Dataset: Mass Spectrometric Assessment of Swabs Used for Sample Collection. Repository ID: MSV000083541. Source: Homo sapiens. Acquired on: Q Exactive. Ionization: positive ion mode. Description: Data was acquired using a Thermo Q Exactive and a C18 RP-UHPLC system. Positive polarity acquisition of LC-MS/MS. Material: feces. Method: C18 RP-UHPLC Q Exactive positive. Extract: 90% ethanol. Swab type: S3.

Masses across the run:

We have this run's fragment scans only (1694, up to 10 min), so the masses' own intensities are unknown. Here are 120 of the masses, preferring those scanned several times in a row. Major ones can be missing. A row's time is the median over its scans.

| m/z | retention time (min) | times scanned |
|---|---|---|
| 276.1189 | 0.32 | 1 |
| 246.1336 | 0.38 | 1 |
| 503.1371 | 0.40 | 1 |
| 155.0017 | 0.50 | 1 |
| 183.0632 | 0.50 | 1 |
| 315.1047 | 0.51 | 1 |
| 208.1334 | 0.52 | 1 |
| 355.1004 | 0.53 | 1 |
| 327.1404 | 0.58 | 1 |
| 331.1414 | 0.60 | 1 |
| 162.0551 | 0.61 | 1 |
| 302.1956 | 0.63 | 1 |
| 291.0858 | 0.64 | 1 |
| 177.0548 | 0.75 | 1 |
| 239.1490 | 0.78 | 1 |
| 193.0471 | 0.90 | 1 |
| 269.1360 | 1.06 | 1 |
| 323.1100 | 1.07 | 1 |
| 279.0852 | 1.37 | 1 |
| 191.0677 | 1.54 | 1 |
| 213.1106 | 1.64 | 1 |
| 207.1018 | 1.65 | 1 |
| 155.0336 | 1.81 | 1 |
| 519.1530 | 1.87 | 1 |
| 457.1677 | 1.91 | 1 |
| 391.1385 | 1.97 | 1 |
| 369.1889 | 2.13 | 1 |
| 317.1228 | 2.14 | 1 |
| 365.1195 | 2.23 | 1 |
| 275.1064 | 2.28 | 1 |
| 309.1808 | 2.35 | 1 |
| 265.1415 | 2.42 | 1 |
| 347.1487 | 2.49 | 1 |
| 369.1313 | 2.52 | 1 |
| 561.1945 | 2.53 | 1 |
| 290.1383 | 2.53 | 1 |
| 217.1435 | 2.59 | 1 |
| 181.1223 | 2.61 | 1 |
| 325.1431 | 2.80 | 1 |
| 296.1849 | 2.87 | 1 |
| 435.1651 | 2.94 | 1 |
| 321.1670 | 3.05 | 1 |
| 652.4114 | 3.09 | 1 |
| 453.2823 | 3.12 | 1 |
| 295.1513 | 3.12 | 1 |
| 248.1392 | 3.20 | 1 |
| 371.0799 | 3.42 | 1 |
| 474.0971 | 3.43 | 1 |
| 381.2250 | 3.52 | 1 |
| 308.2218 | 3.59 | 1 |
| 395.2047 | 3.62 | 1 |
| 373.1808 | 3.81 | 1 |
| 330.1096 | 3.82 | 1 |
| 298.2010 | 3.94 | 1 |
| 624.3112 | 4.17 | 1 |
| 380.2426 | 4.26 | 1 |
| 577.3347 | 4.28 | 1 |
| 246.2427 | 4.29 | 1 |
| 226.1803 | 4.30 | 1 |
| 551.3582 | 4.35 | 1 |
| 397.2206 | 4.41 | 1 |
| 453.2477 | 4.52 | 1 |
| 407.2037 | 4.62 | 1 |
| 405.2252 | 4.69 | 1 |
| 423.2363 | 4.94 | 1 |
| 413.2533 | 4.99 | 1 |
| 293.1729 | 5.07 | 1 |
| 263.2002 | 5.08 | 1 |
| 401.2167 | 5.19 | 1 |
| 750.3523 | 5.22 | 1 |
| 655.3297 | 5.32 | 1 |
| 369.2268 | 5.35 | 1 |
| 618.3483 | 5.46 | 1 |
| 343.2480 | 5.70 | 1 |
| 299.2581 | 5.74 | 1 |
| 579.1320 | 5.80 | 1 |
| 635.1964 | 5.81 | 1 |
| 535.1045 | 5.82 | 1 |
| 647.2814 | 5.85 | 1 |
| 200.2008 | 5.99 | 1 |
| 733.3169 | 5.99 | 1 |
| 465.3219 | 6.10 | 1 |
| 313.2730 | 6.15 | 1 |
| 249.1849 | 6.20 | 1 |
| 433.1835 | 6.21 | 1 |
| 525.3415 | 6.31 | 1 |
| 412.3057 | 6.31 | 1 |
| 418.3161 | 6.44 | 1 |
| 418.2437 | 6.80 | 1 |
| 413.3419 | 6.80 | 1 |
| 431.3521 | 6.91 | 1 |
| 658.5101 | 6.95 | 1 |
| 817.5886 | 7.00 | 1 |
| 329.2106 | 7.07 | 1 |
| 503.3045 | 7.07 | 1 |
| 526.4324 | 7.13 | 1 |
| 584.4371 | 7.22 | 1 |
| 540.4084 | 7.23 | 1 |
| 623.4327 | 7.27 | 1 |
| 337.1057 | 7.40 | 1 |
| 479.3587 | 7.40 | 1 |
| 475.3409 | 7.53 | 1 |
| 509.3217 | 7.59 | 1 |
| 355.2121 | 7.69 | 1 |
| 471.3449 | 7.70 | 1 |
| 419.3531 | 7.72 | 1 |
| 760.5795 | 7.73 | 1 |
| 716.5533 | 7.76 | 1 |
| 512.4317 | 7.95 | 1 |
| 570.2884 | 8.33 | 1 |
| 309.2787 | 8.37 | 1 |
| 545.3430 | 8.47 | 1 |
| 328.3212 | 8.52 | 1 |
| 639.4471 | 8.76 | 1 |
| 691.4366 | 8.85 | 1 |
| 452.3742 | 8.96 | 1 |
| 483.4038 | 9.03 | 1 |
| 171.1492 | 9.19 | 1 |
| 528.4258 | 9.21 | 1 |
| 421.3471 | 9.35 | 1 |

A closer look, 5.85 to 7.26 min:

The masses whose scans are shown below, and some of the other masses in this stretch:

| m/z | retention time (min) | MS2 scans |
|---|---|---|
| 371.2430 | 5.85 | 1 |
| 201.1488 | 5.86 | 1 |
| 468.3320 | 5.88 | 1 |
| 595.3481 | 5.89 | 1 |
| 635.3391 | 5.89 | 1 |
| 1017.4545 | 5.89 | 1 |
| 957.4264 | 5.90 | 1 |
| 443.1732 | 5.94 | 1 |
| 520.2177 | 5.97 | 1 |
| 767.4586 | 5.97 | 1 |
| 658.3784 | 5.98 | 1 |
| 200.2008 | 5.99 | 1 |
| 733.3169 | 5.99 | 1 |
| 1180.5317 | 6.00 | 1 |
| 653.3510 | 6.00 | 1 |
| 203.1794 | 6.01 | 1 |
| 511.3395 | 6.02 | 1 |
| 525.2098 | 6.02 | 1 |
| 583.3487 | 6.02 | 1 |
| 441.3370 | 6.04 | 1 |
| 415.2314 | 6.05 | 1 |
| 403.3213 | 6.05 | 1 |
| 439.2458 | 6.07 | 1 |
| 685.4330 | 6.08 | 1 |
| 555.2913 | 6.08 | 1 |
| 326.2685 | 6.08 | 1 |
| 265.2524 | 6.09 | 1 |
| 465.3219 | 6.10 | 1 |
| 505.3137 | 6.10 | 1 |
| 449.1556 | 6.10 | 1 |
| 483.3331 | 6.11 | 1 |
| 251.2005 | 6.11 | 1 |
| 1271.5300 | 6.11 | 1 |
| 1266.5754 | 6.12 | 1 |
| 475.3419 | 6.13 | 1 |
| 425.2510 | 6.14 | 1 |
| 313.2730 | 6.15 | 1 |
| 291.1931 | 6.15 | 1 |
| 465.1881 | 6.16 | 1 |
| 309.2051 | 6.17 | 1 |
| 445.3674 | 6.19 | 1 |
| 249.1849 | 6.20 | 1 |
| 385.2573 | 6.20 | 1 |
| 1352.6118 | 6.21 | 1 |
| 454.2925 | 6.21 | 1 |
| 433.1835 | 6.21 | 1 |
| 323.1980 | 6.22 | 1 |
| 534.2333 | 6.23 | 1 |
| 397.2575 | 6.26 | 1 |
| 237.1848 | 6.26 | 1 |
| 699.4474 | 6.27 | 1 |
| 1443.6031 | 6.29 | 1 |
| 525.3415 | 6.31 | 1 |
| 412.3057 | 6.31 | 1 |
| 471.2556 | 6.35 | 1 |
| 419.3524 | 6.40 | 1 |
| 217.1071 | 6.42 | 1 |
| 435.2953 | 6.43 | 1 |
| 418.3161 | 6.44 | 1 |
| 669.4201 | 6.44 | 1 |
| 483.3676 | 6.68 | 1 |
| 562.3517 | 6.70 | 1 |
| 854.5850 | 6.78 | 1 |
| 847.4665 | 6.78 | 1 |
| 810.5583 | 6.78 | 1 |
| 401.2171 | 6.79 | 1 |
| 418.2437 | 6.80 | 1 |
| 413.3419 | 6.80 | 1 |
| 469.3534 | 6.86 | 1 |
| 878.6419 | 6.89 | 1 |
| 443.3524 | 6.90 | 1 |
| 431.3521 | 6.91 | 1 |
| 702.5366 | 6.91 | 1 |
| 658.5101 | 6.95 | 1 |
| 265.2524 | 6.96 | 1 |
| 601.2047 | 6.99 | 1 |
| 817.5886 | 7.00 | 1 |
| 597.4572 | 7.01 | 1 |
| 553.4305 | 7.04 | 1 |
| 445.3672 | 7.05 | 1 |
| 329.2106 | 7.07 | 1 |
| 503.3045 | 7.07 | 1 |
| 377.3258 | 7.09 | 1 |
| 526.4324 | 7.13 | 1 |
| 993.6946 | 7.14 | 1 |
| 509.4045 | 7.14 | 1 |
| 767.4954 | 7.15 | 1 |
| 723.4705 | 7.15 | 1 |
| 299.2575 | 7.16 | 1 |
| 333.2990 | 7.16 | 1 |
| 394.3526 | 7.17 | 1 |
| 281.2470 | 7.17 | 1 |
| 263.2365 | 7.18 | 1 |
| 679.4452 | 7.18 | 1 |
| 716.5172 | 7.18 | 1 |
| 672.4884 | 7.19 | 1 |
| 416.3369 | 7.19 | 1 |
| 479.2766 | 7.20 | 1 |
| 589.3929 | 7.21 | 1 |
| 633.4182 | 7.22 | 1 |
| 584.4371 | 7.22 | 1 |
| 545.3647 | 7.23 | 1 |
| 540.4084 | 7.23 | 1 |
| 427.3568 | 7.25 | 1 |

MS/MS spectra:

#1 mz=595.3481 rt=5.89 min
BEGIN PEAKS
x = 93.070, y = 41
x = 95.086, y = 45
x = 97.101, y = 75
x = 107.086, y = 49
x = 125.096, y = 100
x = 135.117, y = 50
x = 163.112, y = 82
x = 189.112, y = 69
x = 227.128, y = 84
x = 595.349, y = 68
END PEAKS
Ion C32H51O10+, likely [M+H]+ of C32H50O10; structure open. (p = 0.73).
Peaks: 93.070 C7H9+; 95.086 C7H11+; 97.101 C7H13+; 107.086 C8H11+; 135.117 C10H15+; 163.112 C11H15O+; 189.112 C9H17O4+; 227.128 C12H19O4+; 595.349 C32H51O10+ precursor

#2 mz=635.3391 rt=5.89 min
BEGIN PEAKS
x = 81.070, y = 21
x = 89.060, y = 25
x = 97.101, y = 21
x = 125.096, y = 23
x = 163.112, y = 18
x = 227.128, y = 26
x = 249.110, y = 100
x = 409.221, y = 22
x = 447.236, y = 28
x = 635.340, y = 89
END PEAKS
Ion C32H52NaO11+, likely [M+Na]+ of C32H52O11; structure open. Another ion of the same compound would help confirm this. (p = 0.86).
Peaks: 81.070 C6H9+; 89.060 C4H9O2+; 97.101 C7H13+; 163.112 C11H15O+; 227.128 C12H19O4+; 249.110 C12H18NaO4+; 447.236 C23H36NaO7+; 635.340 C32H52NaO11+ precursor

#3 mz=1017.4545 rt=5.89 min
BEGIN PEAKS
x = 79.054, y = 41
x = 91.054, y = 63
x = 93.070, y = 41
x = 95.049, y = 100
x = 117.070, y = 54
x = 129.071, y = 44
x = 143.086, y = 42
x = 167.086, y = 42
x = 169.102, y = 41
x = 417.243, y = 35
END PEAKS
Small ions: 169.102 C13H13+, 143.086 C11H11+, 129.071 C10H9+, 117.070 C9H9+, 95.049 C6H7O+, 93.070 C7H9+, 91.054 C7H7+, 79.054 C6H7+. Commonly read as 91.054 (benzyl or tropylium), though other structures fit. Formula: undetermined. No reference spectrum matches.

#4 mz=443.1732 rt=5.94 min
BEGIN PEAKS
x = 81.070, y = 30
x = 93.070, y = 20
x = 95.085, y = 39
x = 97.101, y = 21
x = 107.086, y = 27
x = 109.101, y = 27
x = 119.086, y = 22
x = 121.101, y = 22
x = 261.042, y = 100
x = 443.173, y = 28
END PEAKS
Formula candidates: C21H31O8S+, score 0.77; C23H28N2O5P+, score 0.15. Top candidate: [M+H]+ of C21H30O8S. Under C21H31O8S+: fragments: 261.042 C10H13O6S+, 119.086 C9H11+, 109.101 C8H13+, 107.086 C8H11+, 97.101 C7H13+, 95.085 C7H11+, 93.070 C7H9+, 81.070 C6H9+. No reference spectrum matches.

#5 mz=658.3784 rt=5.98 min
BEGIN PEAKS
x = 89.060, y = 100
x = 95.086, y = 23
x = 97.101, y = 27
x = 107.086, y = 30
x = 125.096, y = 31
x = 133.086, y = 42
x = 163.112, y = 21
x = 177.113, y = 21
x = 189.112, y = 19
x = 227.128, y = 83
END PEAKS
Ion formula probably C33H56NO12+. Another ion of the same compound would help confirm this. (p = 0.67).
Peaks: 89.060 C4H9O2+; 95.086 C7H11+; 97.101 C7H13+; 107.086 C8H11+; 133.086 C6H13O3+; 163.112 C11H15O+; 177.113 C8H17O4+; 189.112 C9H17O4+; 227.128 C12H19O4+

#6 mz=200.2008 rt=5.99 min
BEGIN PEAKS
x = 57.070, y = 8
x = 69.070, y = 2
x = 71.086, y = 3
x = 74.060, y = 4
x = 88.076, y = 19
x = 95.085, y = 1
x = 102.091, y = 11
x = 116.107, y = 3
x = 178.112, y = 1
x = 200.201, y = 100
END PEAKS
Likely Dodecanamide, CCCCCCCCCCCC(N)=O or a close isomer (C12H25NO, [M+H]+). (p = 0.76).
Peaks: 57.070 C4H9+; 69.070 C5H9+; 71.086 C5H11+; 74.060 C3H8NO+; 88.076 C4H10NO+; 95.085 C7H11+; 102.091 C5H12NO+ (C7H14 lost); 116.107 C6H14NO+ (C6H12 lost); 200.201 C12H26NO+ precursor

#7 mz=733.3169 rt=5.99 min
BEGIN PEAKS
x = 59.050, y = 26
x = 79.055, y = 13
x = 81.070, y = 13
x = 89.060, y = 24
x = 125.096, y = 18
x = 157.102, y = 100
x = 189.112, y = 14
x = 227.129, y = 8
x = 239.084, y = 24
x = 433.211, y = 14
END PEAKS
Small ions: 157.102 C12H13+, 89.060 C4H9O2+, 81.070 C6H9+, 79.055 C6H7+, 59.050 C3H7O+. Commonly read as 89.060 (polyethylene glycol unit), though other structures fit. Formula: undetermined. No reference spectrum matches.

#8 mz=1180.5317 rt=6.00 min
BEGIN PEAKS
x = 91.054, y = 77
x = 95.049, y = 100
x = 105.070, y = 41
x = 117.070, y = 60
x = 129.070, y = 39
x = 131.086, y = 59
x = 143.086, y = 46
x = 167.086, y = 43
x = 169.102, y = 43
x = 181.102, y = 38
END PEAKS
Small ions: 169.102 C13H13+, 143.086 C11H11+, 131.086 C10H11+, 129.070 C10H9+, 117.070 C9H9+, 105.070 C8H9+, 95.049 C6H7O+, 91.054 C7H7+. Commonly read as 91.054 (benzyl or tropylium), though other structures fit. Formula: undetermined. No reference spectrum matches.

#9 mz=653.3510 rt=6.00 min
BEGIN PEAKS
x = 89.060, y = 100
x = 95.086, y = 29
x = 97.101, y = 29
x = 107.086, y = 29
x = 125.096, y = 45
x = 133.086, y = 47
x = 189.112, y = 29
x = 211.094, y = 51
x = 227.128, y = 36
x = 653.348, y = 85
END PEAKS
Small ions: 107.086 C8H11+, 97.101 C7H13+, 95.086 C7H11+, 89.060 C4H9O2+. Commonly read as 89.060 (polyethylene glycol unit), though other structures fit. Formula: undetermined. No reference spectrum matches.

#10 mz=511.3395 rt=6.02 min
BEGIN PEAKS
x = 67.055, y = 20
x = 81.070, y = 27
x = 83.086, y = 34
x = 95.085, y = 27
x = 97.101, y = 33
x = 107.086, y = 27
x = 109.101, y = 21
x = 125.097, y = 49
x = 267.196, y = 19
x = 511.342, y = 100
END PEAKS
Ion formula probably C30H48NaO5+. Another ion of the same compound would help confirm this. (p = 0.76).
Peaks: 67.055 C5H7+; 81.070 C6H9+; 83.086 C6H11+; 95.085 C7H11+; 97.101 C7H13+; 107.086 C8H11+; 109.101 C8H13+; 267.196 C16H27O3+; 511.342 C30H48NaO5+ precursor

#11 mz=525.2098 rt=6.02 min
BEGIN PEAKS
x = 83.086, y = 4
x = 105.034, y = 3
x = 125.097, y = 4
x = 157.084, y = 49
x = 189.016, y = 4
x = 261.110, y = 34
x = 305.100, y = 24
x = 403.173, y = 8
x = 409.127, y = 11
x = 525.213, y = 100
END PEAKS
Small ions: 83.086 C6H11+. Formula candidates: C27H34NaO9+, score 0.21. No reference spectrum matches.

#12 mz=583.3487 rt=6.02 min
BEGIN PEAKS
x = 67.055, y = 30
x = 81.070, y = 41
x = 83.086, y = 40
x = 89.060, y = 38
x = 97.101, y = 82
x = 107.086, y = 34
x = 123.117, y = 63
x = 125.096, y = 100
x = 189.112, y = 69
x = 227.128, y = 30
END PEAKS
Formula candidates: C31H51O10+, score 0.53. Under C31H51O10+: fragment formulas: 227.128 C12H19O4+, 189.112 C9H17O4+, 123.117 C9H15+, 107.086 C8H11+, 97.101 C7H13+, 89.060 C4H9O2+, 83.086 C6H11+, 81.070 C6H9+, 67.055 C5H7+. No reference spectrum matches.

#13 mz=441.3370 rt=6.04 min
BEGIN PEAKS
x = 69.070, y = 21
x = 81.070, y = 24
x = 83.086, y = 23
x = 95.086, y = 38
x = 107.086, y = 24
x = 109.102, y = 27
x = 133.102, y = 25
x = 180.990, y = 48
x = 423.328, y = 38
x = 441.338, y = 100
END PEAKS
Ion formula C29H45O3+; adduct and structure open. (p = 1.00).
Peaks: 69.070 C5H9+; 81.070 C6H9+; 83.086 C6H11+; 95.086 C7H11+; 107.086 C8H11+; 109.102 C8H13+; 133.102 C10H13+; 423.328 C29H43O2+ (H2O lost); 441.338 C29H45O3+ precursor

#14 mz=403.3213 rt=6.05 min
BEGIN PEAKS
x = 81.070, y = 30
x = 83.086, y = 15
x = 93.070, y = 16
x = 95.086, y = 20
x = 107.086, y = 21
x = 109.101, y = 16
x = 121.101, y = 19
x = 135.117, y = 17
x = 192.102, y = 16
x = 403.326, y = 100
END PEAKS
Formula candidates: C26H43O3+, score 0.89. Under C26H43O3+: assigned product ions: 135.117 C10H15+, 109.101 C8H13+, 107.086 C8H11+, 95.086 C7H11+, 93.070 C7H9+, 83.086 C6H11+, 81.070 C6H9+. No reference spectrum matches.

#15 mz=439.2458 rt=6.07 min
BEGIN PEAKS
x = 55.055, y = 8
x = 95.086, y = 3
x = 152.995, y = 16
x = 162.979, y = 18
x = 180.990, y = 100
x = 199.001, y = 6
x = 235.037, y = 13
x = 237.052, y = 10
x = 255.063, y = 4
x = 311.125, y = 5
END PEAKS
Ion C20H40O8P+, likely [M+H]+ of C20H39O8P; structure open. (p = 0.79).
Peaks: 55.055 C4H7+; 152.995 C3H6O5P+; 162.979 C4H4O5P+; 180.990 C4H6O6P+; 199.001 C4H8O7P+; 235.037 C8H12O6P+; 237.052 C8H14O6P+; 311.125 C12H24O7P+
Chance of each structure for C20H39O8P [M+H]+: CCCCOC(=O)C(CC(=O)OCCCCO)P(=O)(OCCCC)OCCCC (in silico) (12%); CCCCOC(=O)C(CC(=O)OCC(O)CC)P(=O)(OCCCC)OCCCC (in silico) (3%); something else (85%)

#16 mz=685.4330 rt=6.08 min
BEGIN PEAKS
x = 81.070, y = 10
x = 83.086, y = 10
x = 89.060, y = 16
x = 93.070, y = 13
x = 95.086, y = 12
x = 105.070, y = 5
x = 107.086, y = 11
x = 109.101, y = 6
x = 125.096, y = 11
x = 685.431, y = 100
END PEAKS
Small ions: 109.101 C8H13+, 107.086 C8H11+, 105.070 C8H9+, 95.086 C7H11+, 93.070 C7H9+, 89.060 C4H9O2+, 83.086 C6H11+, 81.070 C6H9+. Commonly read as 89.060 (polyethylene glycol unit), though other structures fit. Formula candidates: C40H61O9+, score 0.12. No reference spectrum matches.

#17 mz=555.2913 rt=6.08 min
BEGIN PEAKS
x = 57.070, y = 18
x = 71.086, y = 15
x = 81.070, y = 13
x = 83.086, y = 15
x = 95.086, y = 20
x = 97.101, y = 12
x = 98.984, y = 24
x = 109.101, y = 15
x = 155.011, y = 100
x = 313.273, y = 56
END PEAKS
Likely the lipid LPI 16:0 (C25H49O12P, [M+H-H2O]+). (p = 0.81).
Peaks: 57.070 C4H9+; 71.086 C5H11+; 81.070 C6H9+; 83.086 C6H11+; 95.086 C7H11+; 97.101 C7H13+; 98.984 H4O4P+; 109.101 C8H13+; 155.011 C3H8O5P+; 313.273 C19H37O3+

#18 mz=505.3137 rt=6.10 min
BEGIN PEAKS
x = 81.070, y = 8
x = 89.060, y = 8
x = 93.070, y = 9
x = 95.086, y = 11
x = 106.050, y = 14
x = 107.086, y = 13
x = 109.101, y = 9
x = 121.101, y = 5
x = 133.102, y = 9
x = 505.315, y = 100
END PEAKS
Ion formula probably C24H50KO8+. Another ion of the same compound would help confirm this. (p = 0.68).
Peaks: 81.070 C6H9+; 89.060 C4H9O2+; 93.070 C7H9+; 95.086 C7H11+; 107.086 C8H11+; 109.101 C8H13+; 133.102 C10H13+; 505.315 C24H50KO8+ precursor

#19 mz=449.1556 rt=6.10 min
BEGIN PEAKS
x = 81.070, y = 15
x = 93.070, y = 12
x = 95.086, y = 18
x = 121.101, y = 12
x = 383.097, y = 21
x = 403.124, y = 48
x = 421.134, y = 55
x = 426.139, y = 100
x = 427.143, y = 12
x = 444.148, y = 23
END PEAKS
Small ions: 95.086 C7H11+, 93.070 C7H9+, 81.070 C6H9+. Formula: undetermined. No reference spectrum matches.

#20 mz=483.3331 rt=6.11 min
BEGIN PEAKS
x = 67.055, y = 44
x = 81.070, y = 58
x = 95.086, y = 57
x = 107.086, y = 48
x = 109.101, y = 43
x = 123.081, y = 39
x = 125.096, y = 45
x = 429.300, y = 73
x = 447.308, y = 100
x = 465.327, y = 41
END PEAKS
Ion formula C27H47O7+; adduct and structure open. A better scan would help confirm this. (p = 0.90).
Peaks: 67.055 C5H7+; 81.070 C6H9+; 95.086 C7H11+; 107.086 C8H11+; 109.101 C8H13+; 123.081 C8H11O+; 429.300 C27H41O4+ (3 H2O lost)

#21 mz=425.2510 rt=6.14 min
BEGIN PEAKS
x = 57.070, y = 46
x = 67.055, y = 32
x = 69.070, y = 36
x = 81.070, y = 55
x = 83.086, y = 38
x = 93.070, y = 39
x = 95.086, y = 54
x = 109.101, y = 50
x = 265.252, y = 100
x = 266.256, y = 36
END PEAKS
Small ions: 109.101 C8H13+, 95.086 C7H11+, 93.070 C7H9+, 83.086 C6H11+, 81.070 C6H9+, 69.070 C5H9+, 67.055 C5H7+, 57.070 C4H9+. Formula candidates: C21H38NaO7+, score 0.20. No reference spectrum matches.

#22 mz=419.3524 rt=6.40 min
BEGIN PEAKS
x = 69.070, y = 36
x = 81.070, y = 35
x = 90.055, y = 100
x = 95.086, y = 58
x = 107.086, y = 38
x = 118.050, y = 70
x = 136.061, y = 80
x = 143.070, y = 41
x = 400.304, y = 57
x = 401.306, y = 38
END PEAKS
Ion formula probably C27H47O3+. (p = 0.68).
Peaks: 69.070 C5H9+; 81.070 C6H9+; 95.086 C7H11+; 107.086 C8H11+; 143.070 C7H11O3+
Chance of each structure for C27H46O3 [M+H]+: 7alpha,25-dihydroxycholesterol, CC(CCCC(C)(C)O)C1CCC2C3C(O)C=C4CC(O)CCC4(C)C3CCC12C (25%); cholestan-6-oxo-3,5-diol (LMST01010126), CC(C)CCCC(C)C1CCC2C3CC(=O)C4(O)CC(O)CCC4(C)C3CCC12C (3%); something else (72%)

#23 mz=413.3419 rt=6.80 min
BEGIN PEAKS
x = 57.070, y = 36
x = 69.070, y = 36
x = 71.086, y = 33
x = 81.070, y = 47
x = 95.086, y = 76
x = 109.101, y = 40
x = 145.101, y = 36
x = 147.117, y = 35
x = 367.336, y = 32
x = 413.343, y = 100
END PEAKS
Ion formula probably C28H45O2+. (p = 0.76).
Peaks: 57.070 C4H9+; 69.070 C5H9+; 71.086 C5H11+; 81.070 C6H9+; 95.086 C7H11+; 109.101 C8H13+; 145.101 C11H13+; 147.117 C11H15+; 367.336 C27H43+ (CH2O2 lost); 413.343 C28H45O2+ precursor

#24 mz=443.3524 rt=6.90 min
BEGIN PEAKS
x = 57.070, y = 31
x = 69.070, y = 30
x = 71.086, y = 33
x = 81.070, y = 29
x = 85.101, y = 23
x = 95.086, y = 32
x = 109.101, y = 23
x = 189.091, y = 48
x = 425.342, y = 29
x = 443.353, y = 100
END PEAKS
Level 3: related to the [M+H-H2O]+ ion of 7alpha-Hydroxycholesterol, CC(C)CCCC(C)C1CCC2C3C(O)C=C4CC(O)CCC4(C)C3CCC12C, with +C2H2O2 (+58.0055 Da). That gives C29H47O3+. The link is tentative.
Peaks: 57.070 C4H9+; 69.070 C5H9+; 71.086 C5H11+; 81.070 C6H9+; 95.086 C7H11+; 109.101 C8H13+; 189.091 C12H13O2+; 425.342 C29H45O2+ (H2O lost); 443.353 C29H47O3+ precursor

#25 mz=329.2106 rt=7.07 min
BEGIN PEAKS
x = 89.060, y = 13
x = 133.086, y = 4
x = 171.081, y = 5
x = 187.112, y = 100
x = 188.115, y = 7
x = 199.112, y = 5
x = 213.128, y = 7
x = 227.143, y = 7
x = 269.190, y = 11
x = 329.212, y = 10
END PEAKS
Ion C21H29O3+, likely [M+H]+ of C21H28O3; structure open. (p = 0.97). Class: Prenol lipids.
Peaks: 171.081 C12H11O+; 187.112 C13H15O+; 199.112 C14H15O+; 213.128 C15H17O+; 227.143 C16H19O+; 269.190 C19H25O+ (C2H4O2 lost); 329.212 C21H29O3+ precursor
Chance of each structure for C21H28O3 [M+H]+: methyl 7-oxodehydroabietate, COC(=O)C1(C)CCCC2(C)c3ccc(C(C)C)cc3C(=O)CC12 (49%); COC(=O)C1(C)CCCC2(C)c3cc(O)c(C(C)C)cc3C=CC12 (14%); C=C(C)c1cc(O)cc2c1CCC1C(C)(C(=O)OC)CCCC21C (6%); something else (31%)

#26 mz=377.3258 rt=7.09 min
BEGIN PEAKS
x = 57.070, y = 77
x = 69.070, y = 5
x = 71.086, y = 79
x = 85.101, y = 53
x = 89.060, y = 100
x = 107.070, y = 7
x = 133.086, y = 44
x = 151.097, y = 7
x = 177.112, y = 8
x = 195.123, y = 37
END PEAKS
[M+H]+ of C21H44O5; a weak lead is 2-[2-[2-(2-tridecoxyethoxy)ethoxy]ethoxy]ethanol, CCCCCCCCCCCCCOCCOCCOCCOCCO or something close to it. (p = 0.58). Class: Organooxygen compounds.
Peaks: 57.070 C4H9+; 69.070 C5H9+; 71.086 C5H11+; 85.101 C6H13+; 107.070 C4H11O3+; 151.097 C6H15O4+; 195.123 C8H19O5+

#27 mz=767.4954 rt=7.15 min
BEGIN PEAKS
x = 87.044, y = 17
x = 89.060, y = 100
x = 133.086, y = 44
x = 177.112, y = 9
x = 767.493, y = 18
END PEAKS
Small ions: 133.086 C6H13O3+, 89.060 C4H9O2+, 87.044 C4H7O2+. Commonly read as 133.086 (polyethylene glycol unit), 89.060 (polyethylene glycol unit), though other structures fit. Formula: undetermined. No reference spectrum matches.

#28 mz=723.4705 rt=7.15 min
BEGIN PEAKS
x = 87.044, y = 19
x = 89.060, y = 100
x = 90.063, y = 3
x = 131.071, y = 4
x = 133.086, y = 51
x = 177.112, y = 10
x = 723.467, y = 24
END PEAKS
Small ions: 133.086 C6H13O3+, 89.060 C4H9O2+, 87.044 C4H7O2+. Commonly read as 133.086 (polyethylene glycol unit), 89.060 (polyethylene glycol unit), though other structures fit. Formula candidates: C39H68N2O8P+, score 0.11. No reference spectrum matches.

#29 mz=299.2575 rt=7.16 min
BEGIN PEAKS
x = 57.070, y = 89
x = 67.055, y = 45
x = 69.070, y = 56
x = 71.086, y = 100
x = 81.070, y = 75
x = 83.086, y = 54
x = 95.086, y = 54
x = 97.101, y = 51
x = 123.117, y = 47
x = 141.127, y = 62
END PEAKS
Ion C18H35O3+, likely [M+H]+ of C18H34O3; structure open. (p = 0.83).
Peaks: 57.070 C4H9+; 67.055 C5H7+; 69.070 C5H9+; 71.086 C5H11+; 81.070 C6H9+; 83.086 C6H11+; 95.086 C7H11+; 97.101 C7H13+; 123.117 C9H15+; 141.127 C9H17O+

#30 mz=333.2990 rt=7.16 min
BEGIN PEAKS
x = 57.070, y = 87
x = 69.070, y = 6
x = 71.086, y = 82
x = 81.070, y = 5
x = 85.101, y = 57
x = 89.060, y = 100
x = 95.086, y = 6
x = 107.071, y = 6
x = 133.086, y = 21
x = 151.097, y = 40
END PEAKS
[M+H]+ of C19H40O4; a weak lead is 2-[2-(2-tridecoxyethoxy)ethoxy]ethanol, CCCCCCCCCCCCCOCCOCCOCCO or something close to it. (p = 0.64).
Peaks: 57.070 C4H9+; 69.070 C5H9+; 71.086 C5H11+; 81.070 C6H9+; 85.101 C6H13+; 95.086 C7H11+; 107.071 C4H11O3+; 151.097 C6H15O4+

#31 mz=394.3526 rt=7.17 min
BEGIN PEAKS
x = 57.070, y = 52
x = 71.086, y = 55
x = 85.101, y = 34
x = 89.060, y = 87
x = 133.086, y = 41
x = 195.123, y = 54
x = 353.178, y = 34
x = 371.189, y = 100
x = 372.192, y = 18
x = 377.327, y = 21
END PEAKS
Elutes with scan 26, and the two masses fit one molecule, C21H44O5, as [M+H]+ there and [M+NH4]+ here. The ion is then C21H48NO5+.
Peaks: 57.070 C4H9+; 71.086 C5H11+; 85.101 C6H13+; 195.123 C8H19O5+; 377.327 C21H45O5+ (NH3 lost)

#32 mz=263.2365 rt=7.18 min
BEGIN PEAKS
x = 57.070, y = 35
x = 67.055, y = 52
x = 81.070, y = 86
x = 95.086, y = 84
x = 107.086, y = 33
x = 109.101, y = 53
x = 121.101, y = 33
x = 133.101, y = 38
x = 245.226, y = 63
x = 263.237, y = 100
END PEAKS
Comes out with scan 29, and together they fit one molecule, C18H34O3, as [M+H]+ there and [M+H-2H2O]+ here. The ion is then C18H31O+.
Peaks: 57.070 C4H9+; 67.055 C5H7+; 81.070 C6H9+; 95.086 C7H11+; 107.086 C8H11+; 109.101 C8H13+; 133.101 C10H13+; 245.226 C18H29+ (H2O lost); 263.237 C18H31O+ precursor

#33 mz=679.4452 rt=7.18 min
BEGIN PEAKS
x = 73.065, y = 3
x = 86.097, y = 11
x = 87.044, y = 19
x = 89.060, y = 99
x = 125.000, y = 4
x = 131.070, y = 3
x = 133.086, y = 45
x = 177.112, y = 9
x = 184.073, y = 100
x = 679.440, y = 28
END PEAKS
Small ions: 133.086 C6H13O3+, 89.060 C4H9O2+, 87.044 C4H7O2+, 86.097 C5H12N+. Commonly read as 133.086 (polyethylene glycol unit), 89.060 (polyethylene glycol unit), though other structures fit. Formula: undetermined. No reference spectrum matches.

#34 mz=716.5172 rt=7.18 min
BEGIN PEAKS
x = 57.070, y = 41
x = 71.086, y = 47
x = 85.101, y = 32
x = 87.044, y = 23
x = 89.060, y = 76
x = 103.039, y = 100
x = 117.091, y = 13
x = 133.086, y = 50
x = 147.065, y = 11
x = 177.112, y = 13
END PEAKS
Ion C35H74NO13+, likely [M+NH4]+ of C35H70O13; structure open. (p = 0.93).
Peaks: 57.070 C4H9+; 71.086 C5H11+; 85.101 C6H13+; 87.044 C4H7O2+; 89.060 C4H9O2+; 103.039 C4H7O3+; 117.091 C6H13O2+; 133.086 C6H13O3+; 147.065 C6H11O4+; 177.112 C8H17O4+
Chance of each structure for C35H70O13 [M+NH4]+: CCCCCCCCCCCCCOCCOCCOCCOCCOCCOCCOCCOCCOCCOCCOCC(=O)O (49%); something else (51%)

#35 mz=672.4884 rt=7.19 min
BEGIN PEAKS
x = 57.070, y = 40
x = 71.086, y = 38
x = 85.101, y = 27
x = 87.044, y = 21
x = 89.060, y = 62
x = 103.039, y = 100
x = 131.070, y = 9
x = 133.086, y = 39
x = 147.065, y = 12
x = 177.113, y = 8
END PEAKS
[M+NH4]+ of C33H66O12; a weak lead is CCCCCCCCCCCCCOCCOCCOCCOCCOCCOCCOCCOCCOCCOCC(=O)O or something close to it. (p = 0.53).
Peaks: 57.070 C4H9+; 71.086 C5H11+; 85.101 C6H13+; 87.044 C4H7O2+; 89.060 C4H9O2+; 103.039 C4H7O3+; 131.070 C6H11O3+; 133.086 C6H13O3+; 147.065 C6H11O4+; 177.113 C8H17O4+

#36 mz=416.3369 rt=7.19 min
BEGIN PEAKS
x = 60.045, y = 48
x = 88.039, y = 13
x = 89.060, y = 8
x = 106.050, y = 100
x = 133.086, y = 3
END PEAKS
Ion C23H46NO5+, likely [M+H]+ of C23H45NO5; structure open. (p = 0.99).
Peaks: 60.045 C2H6NO+; 88.039 C3H6NO2+; 106.050 C3H8NO3+
Chance of each structure for C23H45NO5 [M+H]+: CCCCCCCCCCCCCCCCCCC(O)C(=O)NC(CO)C(=O)O (in silico) (19%); CCCCCCCCCCCCCCCCCC(O)CC(=O)NC(CO)C(=O)O (in silico) (5%); something else (76%)

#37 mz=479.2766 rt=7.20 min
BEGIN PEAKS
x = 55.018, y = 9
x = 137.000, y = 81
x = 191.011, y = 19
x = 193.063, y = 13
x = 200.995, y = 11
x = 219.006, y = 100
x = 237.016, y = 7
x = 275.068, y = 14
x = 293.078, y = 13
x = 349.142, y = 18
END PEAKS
Formula candidates: C23H44O8P+, score 0.81; C28H40NaO5+, score 0.11. Top candidate: [M+H]+ of C23H43O8P. Under C23H44O8P+: assigned ions: 349.142 C15H26O7P+, 293.078 C11H18O7P+, 237.016 C7H10O7P+, 219.006 C7H8O6P+, 200.995 C7H6O5P+, 193.063 C7H14O4P+, 191.011 C6H8O5P+, 137.000 C3H6O4P+, 55.018 C3H3O+. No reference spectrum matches.

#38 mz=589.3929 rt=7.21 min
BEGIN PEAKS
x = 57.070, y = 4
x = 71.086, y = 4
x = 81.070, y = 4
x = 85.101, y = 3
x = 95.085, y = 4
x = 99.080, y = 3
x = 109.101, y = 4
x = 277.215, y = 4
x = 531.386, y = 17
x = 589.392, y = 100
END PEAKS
Ion C29H58NaO10+, likely [M+Na]+ of C29H58O10; structure open. (p = 0.79).
Peaks: 57.070 C4H9+; 71.086 C5H11+; 81.070 C6H9+; 85.101 C6H13+; 95.085 C7H11+; 99.080 C6H11O+; 109.101 C8H13+; 531.386 C27H56NaO8+ (C2H2O2 lost); 589.392 C29H58NaO10+ precursor
Chance of each structure for C29H58O10 [M+Na]+: CCCCCCCCCCCCCOCCOCCOCCOCCOCCOCCOCCOCC(=O)O (44%); something else (56%)

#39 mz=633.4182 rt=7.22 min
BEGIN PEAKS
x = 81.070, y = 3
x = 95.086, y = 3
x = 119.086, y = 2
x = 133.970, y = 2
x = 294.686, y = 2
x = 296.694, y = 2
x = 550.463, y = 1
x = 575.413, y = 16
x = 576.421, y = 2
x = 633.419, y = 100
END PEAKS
Small ions: 119.086 C9H11+, 95.086 C7H11+, 81.070 C6H9+. Formula candidates: C33H61O11+, score 0.11. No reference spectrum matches.

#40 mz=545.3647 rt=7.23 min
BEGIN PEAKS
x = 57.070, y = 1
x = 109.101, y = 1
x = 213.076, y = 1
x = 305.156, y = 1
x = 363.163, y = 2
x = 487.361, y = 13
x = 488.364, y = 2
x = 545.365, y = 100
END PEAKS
Likely CCCCCCCCCCCCCOCCOCCOCCOCCOCCOCCOCC(=O)O or a close isomer (C27H54O9, [M+Na]+). (p = 0.72).
Peaks: 57.070 C4H9+; 109.101 C8H13+; 213.076 C10H13O5+; 363.163 C14H28NaO9+; 545.365 C27H54NaO9+ precursor

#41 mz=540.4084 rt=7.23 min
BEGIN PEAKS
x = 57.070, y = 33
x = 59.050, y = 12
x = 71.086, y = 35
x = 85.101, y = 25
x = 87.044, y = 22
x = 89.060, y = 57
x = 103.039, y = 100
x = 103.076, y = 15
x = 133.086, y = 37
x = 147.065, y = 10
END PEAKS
Appears at about the same time as scan 40, and the two masses fit one molecule, C27H54O9, as [M+Na]+ there and [M+NH4]+ here. [M+NH4]+ of C27H54O9; a weak lead is CCCCCCCCCCCCCOCCOCCOCCOCCOCCOCCOCC(=O)O or something close to it. (p = 0.68). Class: Carboxylic acids and derivatives.
Peaks: 57.070 C4H9+; 59.050 C3H7O+; 71.086 C5H11+; 85.101 C6H13+; 87.044 C4H7O2+; 89.060 C4H9O2+; 103.039 C4H7O3+; 103.076 C5H11O2+; 133.086 C6H13O3+; 147.065 C6H11O4+

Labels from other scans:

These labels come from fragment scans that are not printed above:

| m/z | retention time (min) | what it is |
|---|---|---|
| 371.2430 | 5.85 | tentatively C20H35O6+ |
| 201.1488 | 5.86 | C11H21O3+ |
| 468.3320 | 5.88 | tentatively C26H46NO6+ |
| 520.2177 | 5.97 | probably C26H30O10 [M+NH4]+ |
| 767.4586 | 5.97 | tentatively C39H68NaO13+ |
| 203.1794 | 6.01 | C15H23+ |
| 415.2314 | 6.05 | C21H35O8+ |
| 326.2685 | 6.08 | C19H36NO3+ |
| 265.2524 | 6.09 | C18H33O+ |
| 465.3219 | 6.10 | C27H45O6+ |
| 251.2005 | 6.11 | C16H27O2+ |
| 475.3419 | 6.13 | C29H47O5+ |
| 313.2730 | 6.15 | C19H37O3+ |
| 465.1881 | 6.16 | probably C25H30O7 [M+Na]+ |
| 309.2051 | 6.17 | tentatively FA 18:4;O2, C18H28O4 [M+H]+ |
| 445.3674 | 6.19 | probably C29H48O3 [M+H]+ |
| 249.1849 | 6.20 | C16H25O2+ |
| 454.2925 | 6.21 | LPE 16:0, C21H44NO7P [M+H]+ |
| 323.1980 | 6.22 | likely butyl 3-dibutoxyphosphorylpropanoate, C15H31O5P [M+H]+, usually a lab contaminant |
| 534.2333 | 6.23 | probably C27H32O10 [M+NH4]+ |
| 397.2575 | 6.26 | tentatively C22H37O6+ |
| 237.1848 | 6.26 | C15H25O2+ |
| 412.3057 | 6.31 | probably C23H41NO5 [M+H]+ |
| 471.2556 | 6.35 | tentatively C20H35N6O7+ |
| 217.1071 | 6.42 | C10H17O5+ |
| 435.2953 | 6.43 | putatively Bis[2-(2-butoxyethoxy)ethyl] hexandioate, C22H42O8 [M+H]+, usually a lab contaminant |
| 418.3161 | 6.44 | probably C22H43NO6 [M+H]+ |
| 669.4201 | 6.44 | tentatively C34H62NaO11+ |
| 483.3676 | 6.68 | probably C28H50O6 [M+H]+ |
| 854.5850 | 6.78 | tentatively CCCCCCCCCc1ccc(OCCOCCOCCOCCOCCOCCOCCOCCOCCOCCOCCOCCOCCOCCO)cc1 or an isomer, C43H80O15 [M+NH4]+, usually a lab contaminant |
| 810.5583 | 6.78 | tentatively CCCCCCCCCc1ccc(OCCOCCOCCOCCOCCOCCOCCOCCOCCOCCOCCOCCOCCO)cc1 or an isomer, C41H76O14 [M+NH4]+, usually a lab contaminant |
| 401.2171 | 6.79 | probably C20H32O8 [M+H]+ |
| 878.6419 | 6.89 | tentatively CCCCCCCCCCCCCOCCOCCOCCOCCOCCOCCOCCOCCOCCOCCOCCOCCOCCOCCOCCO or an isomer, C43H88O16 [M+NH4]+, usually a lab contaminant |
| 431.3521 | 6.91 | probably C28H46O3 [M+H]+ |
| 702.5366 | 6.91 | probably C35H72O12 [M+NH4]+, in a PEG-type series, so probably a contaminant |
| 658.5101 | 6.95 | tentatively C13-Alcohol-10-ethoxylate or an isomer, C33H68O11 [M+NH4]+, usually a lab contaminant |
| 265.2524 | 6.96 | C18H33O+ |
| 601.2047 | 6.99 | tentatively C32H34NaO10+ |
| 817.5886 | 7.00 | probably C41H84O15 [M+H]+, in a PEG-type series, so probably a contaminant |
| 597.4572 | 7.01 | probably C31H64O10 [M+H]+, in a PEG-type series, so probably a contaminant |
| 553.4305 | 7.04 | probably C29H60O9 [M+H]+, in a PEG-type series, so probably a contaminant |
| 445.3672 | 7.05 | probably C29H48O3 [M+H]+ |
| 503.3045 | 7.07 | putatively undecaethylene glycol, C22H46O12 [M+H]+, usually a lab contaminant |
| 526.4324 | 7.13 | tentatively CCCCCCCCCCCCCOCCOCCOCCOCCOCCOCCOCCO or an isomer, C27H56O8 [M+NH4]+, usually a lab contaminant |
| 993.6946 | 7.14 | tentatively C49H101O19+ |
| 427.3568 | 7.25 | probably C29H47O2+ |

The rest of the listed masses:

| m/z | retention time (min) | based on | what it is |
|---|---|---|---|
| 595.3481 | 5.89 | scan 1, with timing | probably [M+H-H2O]+ of the molecule that gives 635.3391 (C32H52O11) |
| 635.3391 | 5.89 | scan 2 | probably C32H52O11 [M+Na]+ |
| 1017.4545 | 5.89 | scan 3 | not assigned |
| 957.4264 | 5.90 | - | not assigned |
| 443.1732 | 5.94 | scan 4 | not assigned |
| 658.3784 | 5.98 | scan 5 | tentatively C33H56NO12+ |
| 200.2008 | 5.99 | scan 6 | likely Dodecanamide or an isomer, C12H25NO [M+H]+, usually a lab contaminant |
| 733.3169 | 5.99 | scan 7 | not assigned |
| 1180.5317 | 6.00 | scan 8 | not assigned |
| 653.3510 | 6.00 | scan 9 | not assigned |
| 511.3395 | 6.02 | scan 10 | tentatively C30H48NaO5+ |
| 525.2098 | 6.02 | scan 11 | not assigned |
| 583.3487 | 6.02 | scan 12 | not assigned |
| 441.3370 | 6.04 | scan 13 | C29H45O3+ |
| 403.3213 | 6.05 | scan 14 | not assigned |
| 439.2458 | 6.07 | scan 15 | probably C20H39O8P [M+H]+ |
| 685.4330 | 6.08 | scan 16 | not assigned |
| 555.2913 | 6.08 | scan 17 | likely LPI 16:0, C25H49O12P [M+H-H2O]+ |
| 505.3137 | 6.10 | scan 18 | tentatively C24H50KO8+ |
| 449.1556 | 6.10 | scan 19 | not assigned |
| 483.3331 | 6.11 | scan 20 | probably C27H47O7+ |
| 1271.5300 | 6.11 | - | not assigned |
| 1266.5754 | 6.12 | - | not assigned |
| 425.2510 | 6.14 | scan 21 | not assigned |
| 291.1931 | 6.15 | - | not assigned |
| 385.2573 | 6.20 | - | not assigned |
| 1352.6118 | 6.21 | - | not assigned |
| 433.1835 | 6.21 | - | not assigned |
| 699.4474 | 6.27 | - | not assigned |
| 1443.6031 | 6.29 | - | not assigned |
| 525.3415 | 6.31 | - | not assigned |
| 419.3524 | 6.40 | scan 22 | tentatively C27H47O3+ |
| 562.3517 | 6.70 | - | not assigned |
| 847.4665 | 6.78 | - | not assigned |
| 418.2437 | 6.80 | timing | probably [M+NH4]+ of the molecule that gives 401.2171 (C20H32O8) |
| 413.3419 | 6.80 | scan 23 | tentatively C28H45O2+ |
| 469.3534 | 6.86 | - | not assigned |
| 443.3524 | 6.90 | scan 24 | C29H47O3+ |
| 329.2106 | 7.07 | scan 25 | probably C21H28O3 [M+H]+ |
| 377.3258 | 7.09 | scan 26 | tentatively 2-[2-[2-(2-tridecoxyethoxy)ethoxy]ethoxy]ethanol or an isomer, C21H44O5 [M+H]+, usually a lab contaminant |
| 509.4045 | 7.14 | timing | probably [M+H]+ of the molecule that gives 526.4324 (tentatively CCCCCCCCCCCCCOCCOCCOCCOCCOCCOCCOCCO or an isomer), usually a lab contaminant |
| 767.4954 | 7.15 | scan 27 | not assigned |
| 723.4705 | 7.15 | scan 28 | not assigned |
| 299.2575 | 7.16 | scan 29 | probably C18H34O3 [M+H]+ |
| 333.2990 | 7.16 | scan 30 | tentatively 2-[2-(2-tridecoxyethoxy)ethoxy]ethanol or an isomer, C19H40O4 [M+H]+, usually a lab contaminant |
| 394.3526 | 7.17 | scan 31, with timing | probably [M+NH4]+ of the molecule that gives 377.3258 (C21H44O5), usually a lab contaminant |
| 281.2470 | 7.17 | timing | probably [M+H-H2O]+ of the molecule that gives 299.2575 (C18H34O3) |
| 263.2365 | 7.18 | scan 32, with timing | probably [M+H-2H2O]+ of the molecule that gives 299.2575 (C18H34O3) |
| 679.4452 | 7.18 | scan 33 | not assigned |
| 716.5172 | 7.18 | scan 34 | probably C35H70O13 [M+NH4]+ |
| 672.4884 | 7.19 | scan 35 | tentatively CCCCCCCCCCCCCOCCOCCOCCOCCOCCOCCOCCOCCOCCOCC(=O)O or an isomer, C33H66O12 [M+NH4]+, usually a lab contaminant |
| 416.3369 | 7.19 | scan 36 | probably C23H45NO5 [M+H]+ |
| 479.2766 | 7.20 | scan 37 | not assigned |
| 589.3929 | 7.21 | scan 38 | probably C29H58O10 [M+Na]+ |
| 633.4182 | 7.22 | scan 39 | not assigned |
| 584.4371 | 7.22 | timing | probably [M+NH4]+ of the molecule that gives 589.3929 (C29H58O10) |
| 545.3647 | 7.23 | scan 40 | likely CCCCCCCCCCCCCOCCOCCOCCOCCOCCOCCOCC(=O)O or an isomer, C27H54O9 [M+Na]+, usually a lab contaminant |
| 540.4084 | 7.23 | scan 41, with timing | probably [M+NH4]+ of the molecule that gives 545.3647 (likely CCCCCCCCCCCCCOCCOCCOCCOCCOCCOCCOCC(=O)O or an isomer), usually a lab contaminant |

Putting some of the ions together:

- At 5.89 min, 2 masses probably come from one molecule, C32H52O11: 635.3391 [M+Na]+ and 595.3481 [M+H-H2O]+.
- At 6.79 min, 2 masses probably come from one molecule, C20H32O8: 401.2171 [M+H]+ and 418.2437 [M+NH4]+.
- At 7.09 min, 2 masses probably come from one molecule, tentatively 2-[2-[2-(2-tridecoxyethoxy)ethoxy]ethoxy]ethanol or an isomer (C21H44O5), usually a lab contaminant: 377.3258 [M+H]+ and 394.3526 [M+NH4]+.
- At 7.13 min, 2 masses probably come from one molecule, tentatively CCCCCCCCCCCCCOCCOCCOCCOCCOCCOCCOCCO or an isomer (C27H56O8), usually a lab contaminant: 526.4324 [M+NH4]+ and 509.4045 [M+H]+.
- At 7.16 min, 3 masses probably come from one molecule, C18H34O3: 299.2575 [M+H]+, 281.2470 [M+H-H2O]+ and 263.2365 [M+H-2H2O]+.
- At 7.21 min, 2 masses probably come from one molecule, C29H58O10: 589.3929 [M+Na]+ and 584.4371 [M+NH4]+.
- At 7.23 min, 2 masses probably come from one molecule, likely CCCCCCCCCCCCCOCCOCCOCCOCCOCCOCCOCC(=O)O or an isomer (C27H54O9), usually a lab contaminant: 545.3647 [M+Na]+ and 540.4084 [M+NH4]+.